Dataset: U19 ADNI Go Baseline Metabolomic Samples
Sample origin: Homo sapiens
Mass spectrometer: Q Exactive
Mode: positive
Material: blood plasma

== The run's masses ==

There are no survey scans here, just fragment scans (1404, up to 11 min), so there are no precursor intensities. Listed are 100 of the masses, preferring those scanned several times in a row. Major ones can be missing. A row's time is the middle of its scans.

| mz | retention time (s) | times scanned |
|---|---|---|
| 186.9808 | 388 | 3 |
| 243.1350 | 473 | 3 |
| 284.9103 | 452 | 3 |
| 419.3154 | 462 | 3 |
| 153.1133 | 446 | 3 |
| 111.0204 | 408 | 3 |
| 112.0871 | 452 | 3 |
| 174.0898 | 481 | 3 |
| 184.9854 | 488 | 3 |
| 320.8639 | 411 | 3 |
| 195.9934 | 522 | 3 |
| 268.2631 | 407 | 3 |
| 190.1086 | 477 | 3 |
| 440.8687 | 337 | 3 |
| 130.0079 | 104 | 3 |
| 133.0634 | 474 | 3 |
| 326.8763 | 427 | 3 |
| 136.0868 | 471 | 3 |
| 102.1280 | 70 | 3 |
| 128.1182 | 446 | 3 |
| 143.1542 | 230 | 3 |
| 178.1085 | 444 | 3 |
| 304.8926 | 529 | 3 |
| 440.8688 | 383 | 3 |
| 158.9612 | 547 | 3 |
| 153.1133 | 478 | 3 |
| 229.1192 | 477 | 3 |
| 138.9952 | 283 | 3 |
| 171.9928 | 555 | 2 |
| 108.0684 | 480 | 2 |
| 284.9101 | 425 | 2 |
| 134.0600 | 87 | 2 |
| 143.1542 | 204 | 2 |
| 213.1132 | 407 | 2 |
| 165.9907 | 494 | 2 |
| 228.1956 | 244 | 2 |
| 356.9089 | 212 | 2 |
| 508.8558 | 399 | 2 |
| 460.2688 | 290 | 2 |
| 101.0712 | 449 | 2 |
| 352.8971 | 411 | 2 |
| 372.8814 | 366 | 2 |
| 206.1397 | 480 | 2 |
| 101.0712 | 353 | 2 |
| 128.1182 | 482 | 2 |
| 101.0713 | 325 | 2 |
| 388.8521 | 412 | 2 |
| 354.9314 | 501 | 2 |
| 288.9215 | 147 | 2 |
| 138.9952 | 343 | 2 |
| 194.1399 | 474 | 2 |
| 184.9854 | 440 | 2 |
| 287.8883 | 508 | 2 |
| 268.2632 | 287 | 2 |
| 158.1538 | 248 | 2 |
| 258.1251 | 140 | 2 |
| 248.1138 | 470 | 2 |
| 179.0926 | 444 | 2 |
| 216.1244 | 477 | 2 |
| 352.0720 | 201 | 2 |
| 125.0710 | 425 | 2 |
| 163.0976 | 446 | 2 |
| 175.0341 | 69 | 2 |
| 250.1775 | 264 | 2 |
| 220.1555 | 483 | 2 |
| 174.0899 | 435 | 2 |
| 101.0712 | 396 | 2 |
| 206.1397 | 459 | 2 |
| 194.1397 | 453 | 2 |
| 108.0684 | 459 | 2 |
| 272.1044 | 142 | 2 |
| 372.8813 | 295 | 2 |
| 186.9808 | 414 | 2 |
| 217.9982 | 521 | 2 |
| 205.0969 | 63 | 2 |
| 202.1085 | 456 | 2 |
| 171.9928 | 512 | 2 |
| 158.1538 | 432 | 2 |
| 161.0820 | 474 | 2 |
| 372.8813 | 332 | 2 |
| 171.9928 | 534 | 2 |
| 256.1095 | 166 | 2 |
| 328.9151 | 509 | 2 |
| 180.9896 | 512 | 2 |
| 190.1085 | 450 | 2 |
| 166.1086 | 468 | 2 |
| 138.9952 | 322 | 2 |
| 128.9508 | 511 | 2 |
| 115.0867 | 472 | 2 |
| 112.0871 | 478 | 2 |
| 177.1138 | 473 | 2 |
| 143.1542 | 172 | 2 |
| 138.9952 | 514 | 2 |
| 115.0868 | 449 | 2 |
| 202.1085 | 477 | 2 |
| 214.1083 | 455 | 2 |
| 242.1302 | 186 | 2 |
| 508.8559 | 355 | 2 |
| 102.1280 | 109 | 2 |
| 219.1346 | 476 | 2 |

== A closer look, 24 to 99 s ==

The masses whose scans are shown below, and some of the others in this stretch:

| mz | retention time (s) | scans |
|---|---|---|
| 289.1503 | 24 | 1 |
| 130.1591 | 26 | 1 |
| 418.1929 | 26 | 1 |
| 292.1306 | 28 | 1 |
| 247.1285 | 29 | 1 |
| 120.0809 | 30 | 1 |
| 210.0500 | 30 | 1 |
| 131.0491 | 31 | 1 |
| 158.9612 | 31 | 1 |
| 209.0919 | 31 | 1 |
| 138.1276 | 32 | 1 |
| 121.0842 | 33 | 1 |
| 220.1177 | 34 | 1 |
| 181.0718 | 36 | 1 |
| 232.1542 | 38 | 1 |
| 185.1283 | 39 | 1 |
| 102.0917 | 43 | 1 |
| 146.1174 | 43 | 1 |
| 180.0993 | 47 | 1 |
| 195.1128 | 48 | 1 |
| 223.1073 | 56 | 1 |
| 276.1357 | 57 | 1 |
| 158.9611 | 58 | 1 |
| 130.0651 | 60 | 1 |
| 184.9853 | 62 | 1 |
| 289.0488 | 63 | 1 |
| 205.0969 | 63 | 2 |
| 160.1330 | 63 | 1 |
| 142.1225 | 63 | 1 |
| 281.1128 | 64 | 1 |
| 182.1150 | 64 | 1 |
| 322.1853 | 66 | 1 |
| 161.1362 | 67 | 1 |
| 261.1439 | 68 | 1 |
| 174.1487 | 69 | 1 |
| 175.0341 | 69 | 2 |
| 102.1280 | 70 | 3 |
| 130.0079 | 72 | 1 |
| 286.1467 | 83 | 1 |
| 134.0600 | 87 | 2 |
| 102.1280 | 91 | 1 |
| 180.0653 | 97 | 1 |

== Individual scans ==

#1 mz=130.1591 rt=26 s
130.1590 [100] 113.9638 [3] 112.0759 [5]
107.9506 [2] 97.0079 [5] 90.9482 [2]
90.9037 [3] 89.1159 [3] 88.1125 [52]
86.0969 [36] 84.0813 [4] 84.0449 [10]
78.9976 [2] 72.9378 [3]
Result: The ion is C8H20N+. Class: Organonitrogen compounds.
Assigned peaks: 130.1590: C8H20N+ (precursor); 88.1125: C5H14N+ (loss of C3H6); 86.0969: C5H12N+ (loss of C3H8)

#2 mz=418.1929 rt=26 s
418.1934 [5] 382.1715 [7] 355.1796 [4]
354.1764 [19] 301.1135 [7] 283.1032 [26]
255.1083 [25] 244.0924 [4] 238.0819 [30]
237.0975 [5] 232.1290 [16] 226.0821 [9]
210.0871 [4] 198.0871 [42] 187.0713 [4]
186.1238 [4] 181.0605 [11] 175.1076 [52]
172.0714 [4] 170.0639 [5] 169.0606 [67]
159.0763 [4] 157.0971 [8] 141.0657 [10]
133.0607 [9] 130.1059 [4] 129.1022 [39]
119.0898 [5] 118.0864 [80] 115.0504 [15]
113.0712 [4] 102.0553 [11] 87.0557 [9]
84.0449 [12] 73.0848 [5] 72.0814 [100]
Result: C16H28N5O8+; most likely C16H27N5O8 as [M+H]+. No structure assigned. Class: Polypeptides.
Assigned peaks: 418.1934: C16H28N5O8+ (precursor); 382.1715: C16H24N5O6+ (loss of 2 H2O); 354.1764: C15H24N5O5+ (loss of CH2O2 + H2O); 301.1135: C11H17N4O6+; 283.1032: C11H15N4O5+; 244.0924: C9H14N3O5+; 238.0819: C10H12N3O4+; 232.1290: C9H18N3O4+; 226.0821: C9H12N3O4+; 210.0871: C9H12N3O3+; 198.0871: C8H12N3O3+; 181.0605: C8H9N2O3+; 175.1076: C7H15N2O3+; 172.0714: C6H10N3O3+; 169.0606: C7H9N2O3+; 159.0763: C6H11N2O3+; 157.0971: C7H13N2O2+; 141.0657: C6H9N2O2+; 133.0607: C4H9N2O3+; 129.1022: C6H13N2O+; 118.0864: C5H12NO2+; 115.0504: C4H7N2O2+; 102.0553: C4H8NO2+; 87.0557: C3H7N2O+; 84.0449: C4H6NO+; 72.0814: C4H10N+
Chance of each structure for C16H27N5O8 [M+H]+: CC(C)C(NC(=O)CNC(=O)CNC(=O)CNC(=O)C(N)CCC(=O)O)C(=O)O (in silico) 21%; not listed 79%

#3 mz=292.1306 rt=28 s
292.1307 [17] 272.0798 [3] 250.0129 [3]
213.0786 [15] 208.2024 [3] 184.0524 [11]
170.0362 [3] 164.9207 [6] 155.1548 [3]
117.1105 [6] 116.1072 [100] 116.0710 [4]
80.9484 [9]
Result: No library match. Formula candidates: C12H23NO5P+ 0.10. Low-mass fragments fit 116.1072 C6H14NO+.

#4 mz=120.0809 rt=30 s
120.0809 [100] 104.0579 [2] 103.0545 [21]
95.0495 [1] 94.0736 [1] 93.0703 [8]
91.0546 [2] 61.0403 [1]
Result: The ion is C8H10N+.
Assigned peaks: 120.0809: C8H10N+ (precursor); 103.0545: C8H7+ (loss of NH3); 93.0703: C7H9+ (loss of HCN); 91.0546: C7H7+ (loss of CH3N)

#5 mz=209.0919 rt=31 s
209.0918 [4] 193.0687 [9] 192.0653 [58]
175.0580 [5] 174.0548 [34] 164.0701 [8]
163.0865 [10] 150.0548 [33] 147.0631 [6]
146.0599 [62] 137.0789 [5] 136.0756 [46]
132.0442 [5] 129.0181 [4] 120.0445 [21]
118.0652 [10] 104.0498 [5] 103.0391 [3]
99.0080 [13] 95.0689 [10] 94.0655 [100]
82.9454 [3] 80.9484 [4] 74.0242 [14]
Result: Putatively Kynurenine (C10H12N2O3, [M+H]+): Nc1ccccc1C(=O)CC(N)C(=O)O. Compound class: Organooxygen compounds.
Assigned peaks: 209.0918: C10H13N2O3+ (precursor); 192.0653: C10H10NO3+ (loss of NH3); 174.0548: C10H8NO2+ (loss of H2O + NH3); 164.0701: C9H10NO2+ (loss of CH3NO); 163.0865: C9H11N2O+ (loss of CH2O2); 150.0548: C8H8NO2+ (loss of C2H5NO); 146.0599: C9H8NO+ (loss of CH5NO2); 136.0756: C8H10NO+ (loss of C2H3NO2); 132.0442: C8H6NO+ (loss of C2H7NO2); 120.0445: C7H6NO+ (loss of C3H7NO2); 118.0652: C8H8N+ (loss of C2H5NO3); 104.0498: C7H6N+; 99.0080: C4H3O3+; 94.0655: C6H8N+; 74.0242: C2H4NO2+

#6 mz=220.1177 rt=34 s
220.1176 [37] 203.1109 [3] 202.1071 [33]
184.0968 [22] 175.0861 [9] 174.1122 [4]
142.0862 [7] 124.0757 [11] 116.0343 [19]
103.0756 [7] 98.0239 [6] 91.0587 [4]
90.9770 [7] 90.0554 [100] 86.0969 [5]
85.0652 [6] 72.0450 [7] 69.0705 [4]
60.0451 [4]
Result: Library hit: pantothenic acid; C9H17NO5; [M+H]+; CC(C)(CO)C(O)C(=O)NCCC(=O)O. Belongs to Organic oxygen compounds > Organooxygen compounds.
Assigned peaks: 220.1176: C9H18NO5+ (precursor); 202.1071: C9H16NO4+ (loss of H2O); 184.0968: C9H14NO3+ (loss of 2 H2O); 174.1122: C8H16NO3+ (loss of CH2O2); 142.0862: C7H12NO2+ (loss of C2H6O3); 124.0757: C7H10NO+; 116.0343: C4H6NO3+; 103.0756: C5H11O2+; 98.0239: C4H4NO2+; 90.0554: C3H8NO2+; 86.0969: C5H12N+; 85.0652: C5H9O+; 72.0450: C3H6NO+; 69.0705: C5H9+

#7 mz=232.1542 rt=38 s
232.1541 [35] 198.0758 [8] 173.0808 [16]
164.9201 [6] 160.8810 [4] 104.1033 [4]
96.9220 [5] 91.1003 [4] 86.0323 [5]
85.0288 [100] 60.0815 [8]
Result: CAR 4:0, C11H21NO4, [M+H]+; acylcarnitine by its class-specific fragments.
Assigned peaks: 232.1541: C11H22NO4+ (precursor); 173.0808: C8H13O4+ (loss of C3H9N); 85.0288: C4H5O2+; 60.0815: C3H10N+

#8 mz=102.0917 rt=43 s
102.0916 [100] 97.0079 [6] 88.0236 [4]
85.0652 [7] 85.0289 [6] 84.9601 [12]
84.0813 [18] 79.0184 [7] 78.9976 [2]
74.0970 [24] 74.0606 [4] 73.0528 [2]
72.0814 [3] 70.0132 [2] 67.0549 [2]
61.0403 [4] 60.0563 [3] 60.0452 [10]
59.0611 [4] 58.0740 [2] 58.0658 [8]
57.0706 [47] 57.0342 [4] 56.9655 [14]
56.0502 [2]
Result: The ion is C5H12NO+.
Assigned peaks: 102.0916: C5H12NO+ (precursor); 85.0652: C5H9O+ (loss of NH3); 84.0813: C5H10N+ (loss of H2O); 74.0970: C4H12N+ (loss of CO); 74.0606: C3H8NO+ (loss of C2H4); 72.0814: C4H10N+ (loss of CH2O); 67.0549: C5H7+ (loss of H2O + NH3); 60.0452: C2H6NO+ (loss of C3H6); 58.0658: C3H8N+ (loss of C2H4O); 57.0706: C4H9+ (loss of CH3NO); 57.0342: C3H5O+ (loss of C2H7N); 56.0502: C3H6N+ (loss of C2H6O)

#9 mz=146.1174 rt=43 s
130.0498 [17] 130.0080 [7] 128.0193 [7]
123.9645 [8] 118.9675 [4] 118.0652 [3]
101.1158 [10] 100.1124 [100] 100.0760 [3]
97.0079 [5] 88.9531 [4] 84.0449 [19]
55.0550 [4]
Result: The ion is C7H16NO2+. Class: Carboxylic acids and derivatives.
Assigned peaks: 100.1124: C6H14N+ (loss of CH2O2); 84.0449: C4H6NO+

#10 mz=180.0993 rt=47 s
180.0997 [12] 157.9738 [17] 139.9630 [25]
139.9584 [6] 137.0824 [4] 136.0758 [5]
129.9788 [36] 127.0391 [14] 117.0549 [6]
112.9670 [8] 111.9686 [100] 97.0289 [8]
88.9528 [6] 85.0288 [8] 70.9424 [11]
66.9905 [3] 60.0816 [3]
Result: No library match. No formula scored well. Low-mass fragments fit 85.0288 C4H5O2+.

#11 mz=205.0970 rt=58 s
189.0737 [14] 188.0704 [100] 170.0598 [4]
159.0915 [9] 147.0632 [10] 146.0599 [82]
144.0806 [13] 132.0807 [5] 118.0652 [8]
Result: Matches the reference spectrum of Tryptophan. Formula C11H12N2O2, ion [M+H]+, structure NC(Cc1c[nH]c2ccccc12)C(=O)O. Could also be O=C(O)CNCc1c[nH]c2ccccc12. (Organoheterocyclic compounds > Indoles and derivatives).
Assigned peaks: 188.0704: C11H10NO2+ (loss of NH3); 170.0598: C11H8NO+ (loss of H2O + NH3); 159.0915: C10H11N2+ (loss of CH2O2); 146.0599: C9H8NO+ (loss of C2H5NO); 144.0806: C10H10N+ (loss of CH3NO2); 132.0807: C9H10N+ (loss of C2H3NO2); 118.0652: C8H8N+ (loss of C3H5NO2)

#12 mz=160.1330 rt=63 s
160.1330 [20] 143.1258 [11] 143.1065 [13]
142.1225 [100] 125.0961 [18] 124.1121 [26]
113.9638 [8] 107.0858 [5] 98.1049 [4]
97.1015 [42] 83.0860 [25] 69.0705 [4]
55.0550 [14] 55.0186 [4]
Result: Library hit: Pregabalin; C8H17NO2; [M+H]+; CC(C)CC(CN)CC(=O)O. Ambiguous: 8-aminooctanoic acid (NCCCCCCCC(=O)O) fits too. Class: Carboxylic acids and derivatives.
Assigned peaks: 160.1330: C8H18NO2+ (precursor); 143.1065: C8H15O2+ (loss of NH3); 142.1225: C8H16NO+ (loss of H2O); 125.0961: C8H13O+ (loss of H2O + NH3); 124.1121: C8H14N+ (loss of 2 H2O); 107.0858: C8H11+ (loss of 2 H2O + NH3); 97.1015: C7H13+ (loss of CH5NO2); 83.0860: C6H11+ (loss of C2H7NO2); 69.0705: C5H9+ (loss of C3H9NO2); 55.0550: C4H7+; 55.0186: C3H3O+

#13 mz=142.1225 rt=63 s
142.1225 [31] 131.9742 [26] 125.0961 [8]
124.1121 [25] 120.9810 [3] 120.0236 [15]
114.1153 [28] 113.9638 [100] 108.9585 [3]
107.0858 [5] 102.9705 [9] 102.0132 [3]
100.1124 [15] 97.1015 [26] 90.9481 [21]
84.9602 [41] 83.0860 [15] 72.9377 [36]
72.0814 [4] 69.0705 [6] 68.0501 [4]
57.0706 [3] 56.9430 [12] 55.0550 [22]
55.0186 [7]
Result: Comes out with scan 12, and together they fit one molecule, C8H17NO2, as [M+H]+ there and [M+H-H2O]+ here. That would make the ion C8H16NO+.

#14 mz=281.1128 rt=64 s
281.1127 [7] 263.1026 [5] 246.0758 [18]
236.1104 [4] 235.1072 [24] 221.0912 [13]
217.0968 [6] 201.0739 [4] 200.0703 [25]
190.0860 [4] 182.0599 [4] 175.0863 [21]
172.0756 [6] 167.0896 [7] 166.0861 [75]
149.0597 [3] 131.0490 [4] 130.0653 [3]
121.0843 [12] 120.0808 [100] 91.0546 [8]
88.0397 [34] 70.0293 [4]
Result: C13H16N2O5, seen as [M+H]+. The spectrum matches Asp-Phe, NC(CC(=O)O)C(O)=NC(Cc1ccccc1)C(=O)O (MSI level 2). Belongs to Organic acids and derivatives / Carboxylic acids and derivatives.
Assigned peaks: 281.1127: C13H17N2O5+ (precursor); 263.1026: C13H15N2O4+ (loss of H2O); 246.0758: C13H12NO4+ (loss of H2O + NH3); 235.1072: C12H15N2O3+ (loss of CH2O2); 221.0912: C11H13N2O3+ (loss of C2H4O2); 217.0968: C12H13N2O2+ (loss of CH2O2 + H2O); 200.0703: C12H10NO2+; 190.0860: C11H12NO2+ (loss of C2H5NO3); 182.0599: C12H8NO+; 175.0863: C10H11N2O+; 172.0756: C11H10NO+; 166.0861: C9H12NO2+; 149.0597: C9H9O2+; 131.0490: C9H7O+; 130.0653: C9H8N+; 120.0808: C8H10N+ phenylalanine immonium; 91.0546: C7H7+ benzyl/tropylium; 88.0397: C3H6NO2+; 70.0293: C3H4NO+

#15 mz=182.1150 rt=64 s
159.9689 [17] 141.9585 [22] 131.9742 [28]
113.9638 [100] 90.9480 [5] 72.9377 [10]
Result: Elutes with scan 12, and together they fit one molecule, C8H17NO2, as [M+H]+ there and [M+Na]+ here. That would make the ion C8H17NNaO2+.

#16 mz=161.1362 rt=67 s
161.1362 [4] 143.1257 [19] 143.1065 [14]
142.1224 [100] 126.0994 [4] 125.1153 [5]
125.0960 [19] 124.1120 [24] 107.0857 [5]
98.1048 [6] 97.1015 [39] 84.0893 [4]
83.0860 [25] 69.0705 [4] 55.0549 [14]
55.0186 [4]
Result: The ion is C8H18NO2+. Class: Carboxylic acids and derivatives. What was isolated is the M+1 isotope of that ion.

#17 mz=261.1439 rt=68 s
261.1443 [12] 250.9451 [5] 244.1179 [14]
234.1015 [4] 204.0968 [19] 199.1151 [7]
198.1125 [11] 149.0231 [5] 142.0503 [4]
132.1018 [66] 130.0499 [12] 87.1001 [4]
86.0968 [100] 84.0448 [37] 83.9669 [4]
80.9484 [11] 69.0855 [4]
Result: C11H20N2O5, seen as [M+H]+. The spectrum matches gamma-Glutamylleucine, CC(C)CC(NC(=O)CCC(N)C(=O)O)C(=O)O (MSI level 2). Stereochemistry is not determined. Class: Organic acids and derivatives > Carboxylic acids and derivatives.
Assigned peaks: 261.1443: C11H21N2O5+ (precursor); 244.1179: C11H18NO5+ (loss of NH3); 198.1125: C10H16NO3+ (loss of CH5NO2); 142.0503: C6H8NO3+; 132.1018: C6H14NO2+; 130.0499: C5H8NO3+; 86.0968: C5H12N+; 84.0448: C4H6NO+

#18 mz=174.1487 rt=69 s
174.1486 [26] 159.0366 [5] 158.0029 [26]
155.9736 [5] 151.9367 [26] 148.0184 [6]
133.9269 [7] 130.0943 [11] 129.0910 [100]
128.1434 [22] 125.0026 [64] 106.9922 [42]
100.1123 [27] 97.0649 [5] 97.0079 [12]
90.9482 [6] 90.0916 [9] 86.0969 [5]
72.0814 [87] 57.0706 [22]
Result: C9H20NO2+; most likely C9H19NO2 as [M+H]+. No structure assigned.
Assigned peaks: 174.1486: C9H20NO2+ (precursor); 129.0910: C7H13O2+ (loss of C2H7N); 128.1434: C8H18N+ (loss of CH2O2); 100.1123: C6H14N+ (loss of C3H6O2); 97.0649: C6H9O+; 90.0916: C4H12NO+ (loss of C5H8O); 86.0969: C5H12N+ (loss of C4H8O2); 72.0814: C4H10N+; 57.0706: C4H9+

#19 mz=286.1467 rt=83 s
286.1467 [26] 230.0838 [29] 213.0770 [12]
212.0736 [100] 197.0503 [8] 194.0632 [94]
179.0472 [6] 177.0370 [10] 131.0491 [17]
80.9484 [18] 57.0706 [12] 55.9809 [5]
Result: C14H24NO3S+; most likely C14H23NO3S as [M+H]+. No structure assigned.
Assigned peaks: 286.1467: C14H24NO3S+ (precursor); 230.0838: C10H16NO3S+ (loss of C4H8); 212.0736: C10H14NO2S+ (loss of C4H10O); 131.0491: C9H7O+; 57.0706: C4H9+

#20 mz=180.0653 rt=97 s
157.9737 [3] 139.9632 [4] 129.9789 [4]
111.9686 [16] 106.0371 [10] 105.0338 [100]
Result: The ion is C9H10NO3+. Class: Benzene and substituted derivatives.
Assigned peaks: 105.0338: C7H5O+ (loss of C2H5NO2)

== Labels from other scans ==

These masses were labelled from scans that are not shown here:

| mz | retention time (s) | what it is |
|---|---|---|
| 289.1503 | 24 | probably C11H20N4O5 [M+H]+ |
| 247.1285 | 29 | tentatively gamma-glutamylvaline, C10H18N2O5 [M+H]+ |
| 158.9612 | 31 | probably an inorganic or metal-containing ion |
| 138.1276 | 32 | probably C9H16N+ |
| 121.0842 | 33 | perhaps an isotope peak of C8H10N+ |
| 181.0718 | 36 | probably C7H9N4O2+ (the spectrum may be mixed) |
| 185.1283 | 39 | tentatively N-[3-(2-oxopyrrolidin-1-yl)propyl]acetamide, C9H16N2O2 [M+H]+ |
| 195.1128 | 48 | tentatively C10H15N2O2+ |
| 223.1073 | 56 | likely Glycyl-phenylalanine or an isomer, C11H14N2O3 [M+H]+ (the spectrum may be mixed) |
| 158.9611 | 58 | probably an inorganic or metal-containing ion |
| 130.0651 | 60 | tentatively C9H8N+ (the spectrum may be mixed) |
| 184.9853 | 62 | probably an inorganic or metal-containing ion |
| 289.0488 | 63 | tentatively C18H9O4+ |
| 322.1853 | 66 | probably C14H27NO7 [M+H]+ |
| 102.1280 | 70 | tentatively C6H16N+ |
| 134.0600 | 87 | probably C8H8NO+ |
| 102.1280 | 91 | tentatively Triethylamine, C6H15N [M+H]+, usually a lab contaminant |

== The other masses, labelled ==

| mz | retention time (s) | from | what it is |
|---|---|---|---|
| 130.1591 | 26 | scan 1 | C8H20N+ |
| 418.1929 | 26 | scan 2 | probably C16H27N5O8 [M+H]+ |
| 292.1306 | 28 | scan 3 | unknown |
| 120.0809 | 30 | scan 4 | C8H10N+ |
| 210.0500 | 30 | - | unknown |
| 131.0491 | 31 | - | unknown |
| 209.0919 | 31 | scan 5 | putatively Kynurenine, C10H12N2O3 [M+H]+ |
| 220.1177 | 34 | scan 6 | putatively pantothenic acid, C9H17NO5 [M+H]+ |
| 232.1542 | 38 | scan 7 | CAR 4:0, C11H21NO4 [M+H]+ |
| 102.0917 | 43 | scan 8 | C5H12NO+ |
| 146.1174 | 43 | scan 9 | C7H16NO2+ |
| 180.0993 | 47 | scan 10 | unknown |
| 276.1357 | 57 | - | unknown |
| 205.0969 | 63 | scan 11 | putatively Tryptophan or an isomer, C11H12N2O2 [M+H]+ |
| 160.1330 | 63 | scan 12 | putatively Pregabalin or an isomer, C8H17NO2 [M+H]+ |
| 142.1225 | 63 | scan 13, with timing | probably [M+H-H2O]+ of the molecule that gives 160.1330 (putatively Pregabalin or an isomer) |
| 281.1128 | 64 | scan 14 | putatively Asp-Phe, C13H16N2O5 [M+H]+ |
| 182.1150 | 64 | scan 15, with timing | probably [M+Na]+ of the molecule that gives 160.1330 (putatively Pregabalin or an isomer) |
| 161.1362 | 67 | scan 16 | perhaps an isotope peak of C8H18NO2+ |
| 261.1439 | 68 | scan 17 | putatively gamma-Glutamylleucine or an isomer, C11H20N2O5 [M+H]+ |
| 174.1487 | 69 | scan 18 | probably C9H19NO2 [M+H]+ |
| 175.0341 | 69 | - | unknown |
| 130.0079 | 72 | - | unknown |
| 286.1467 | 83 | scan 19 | probably C14H23NO3S [M+H]+ |
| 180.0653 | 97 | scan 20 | C9H10NO3+ |

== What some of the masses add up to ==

- At 63 s, 3 masses probably come from one molecule, putatively Pregabalin or an isomer (C8H17NO2): 160.1330 [M+H]+, 182.1150 [M+Na]+ and 142.1225 [M+H-H2O]+.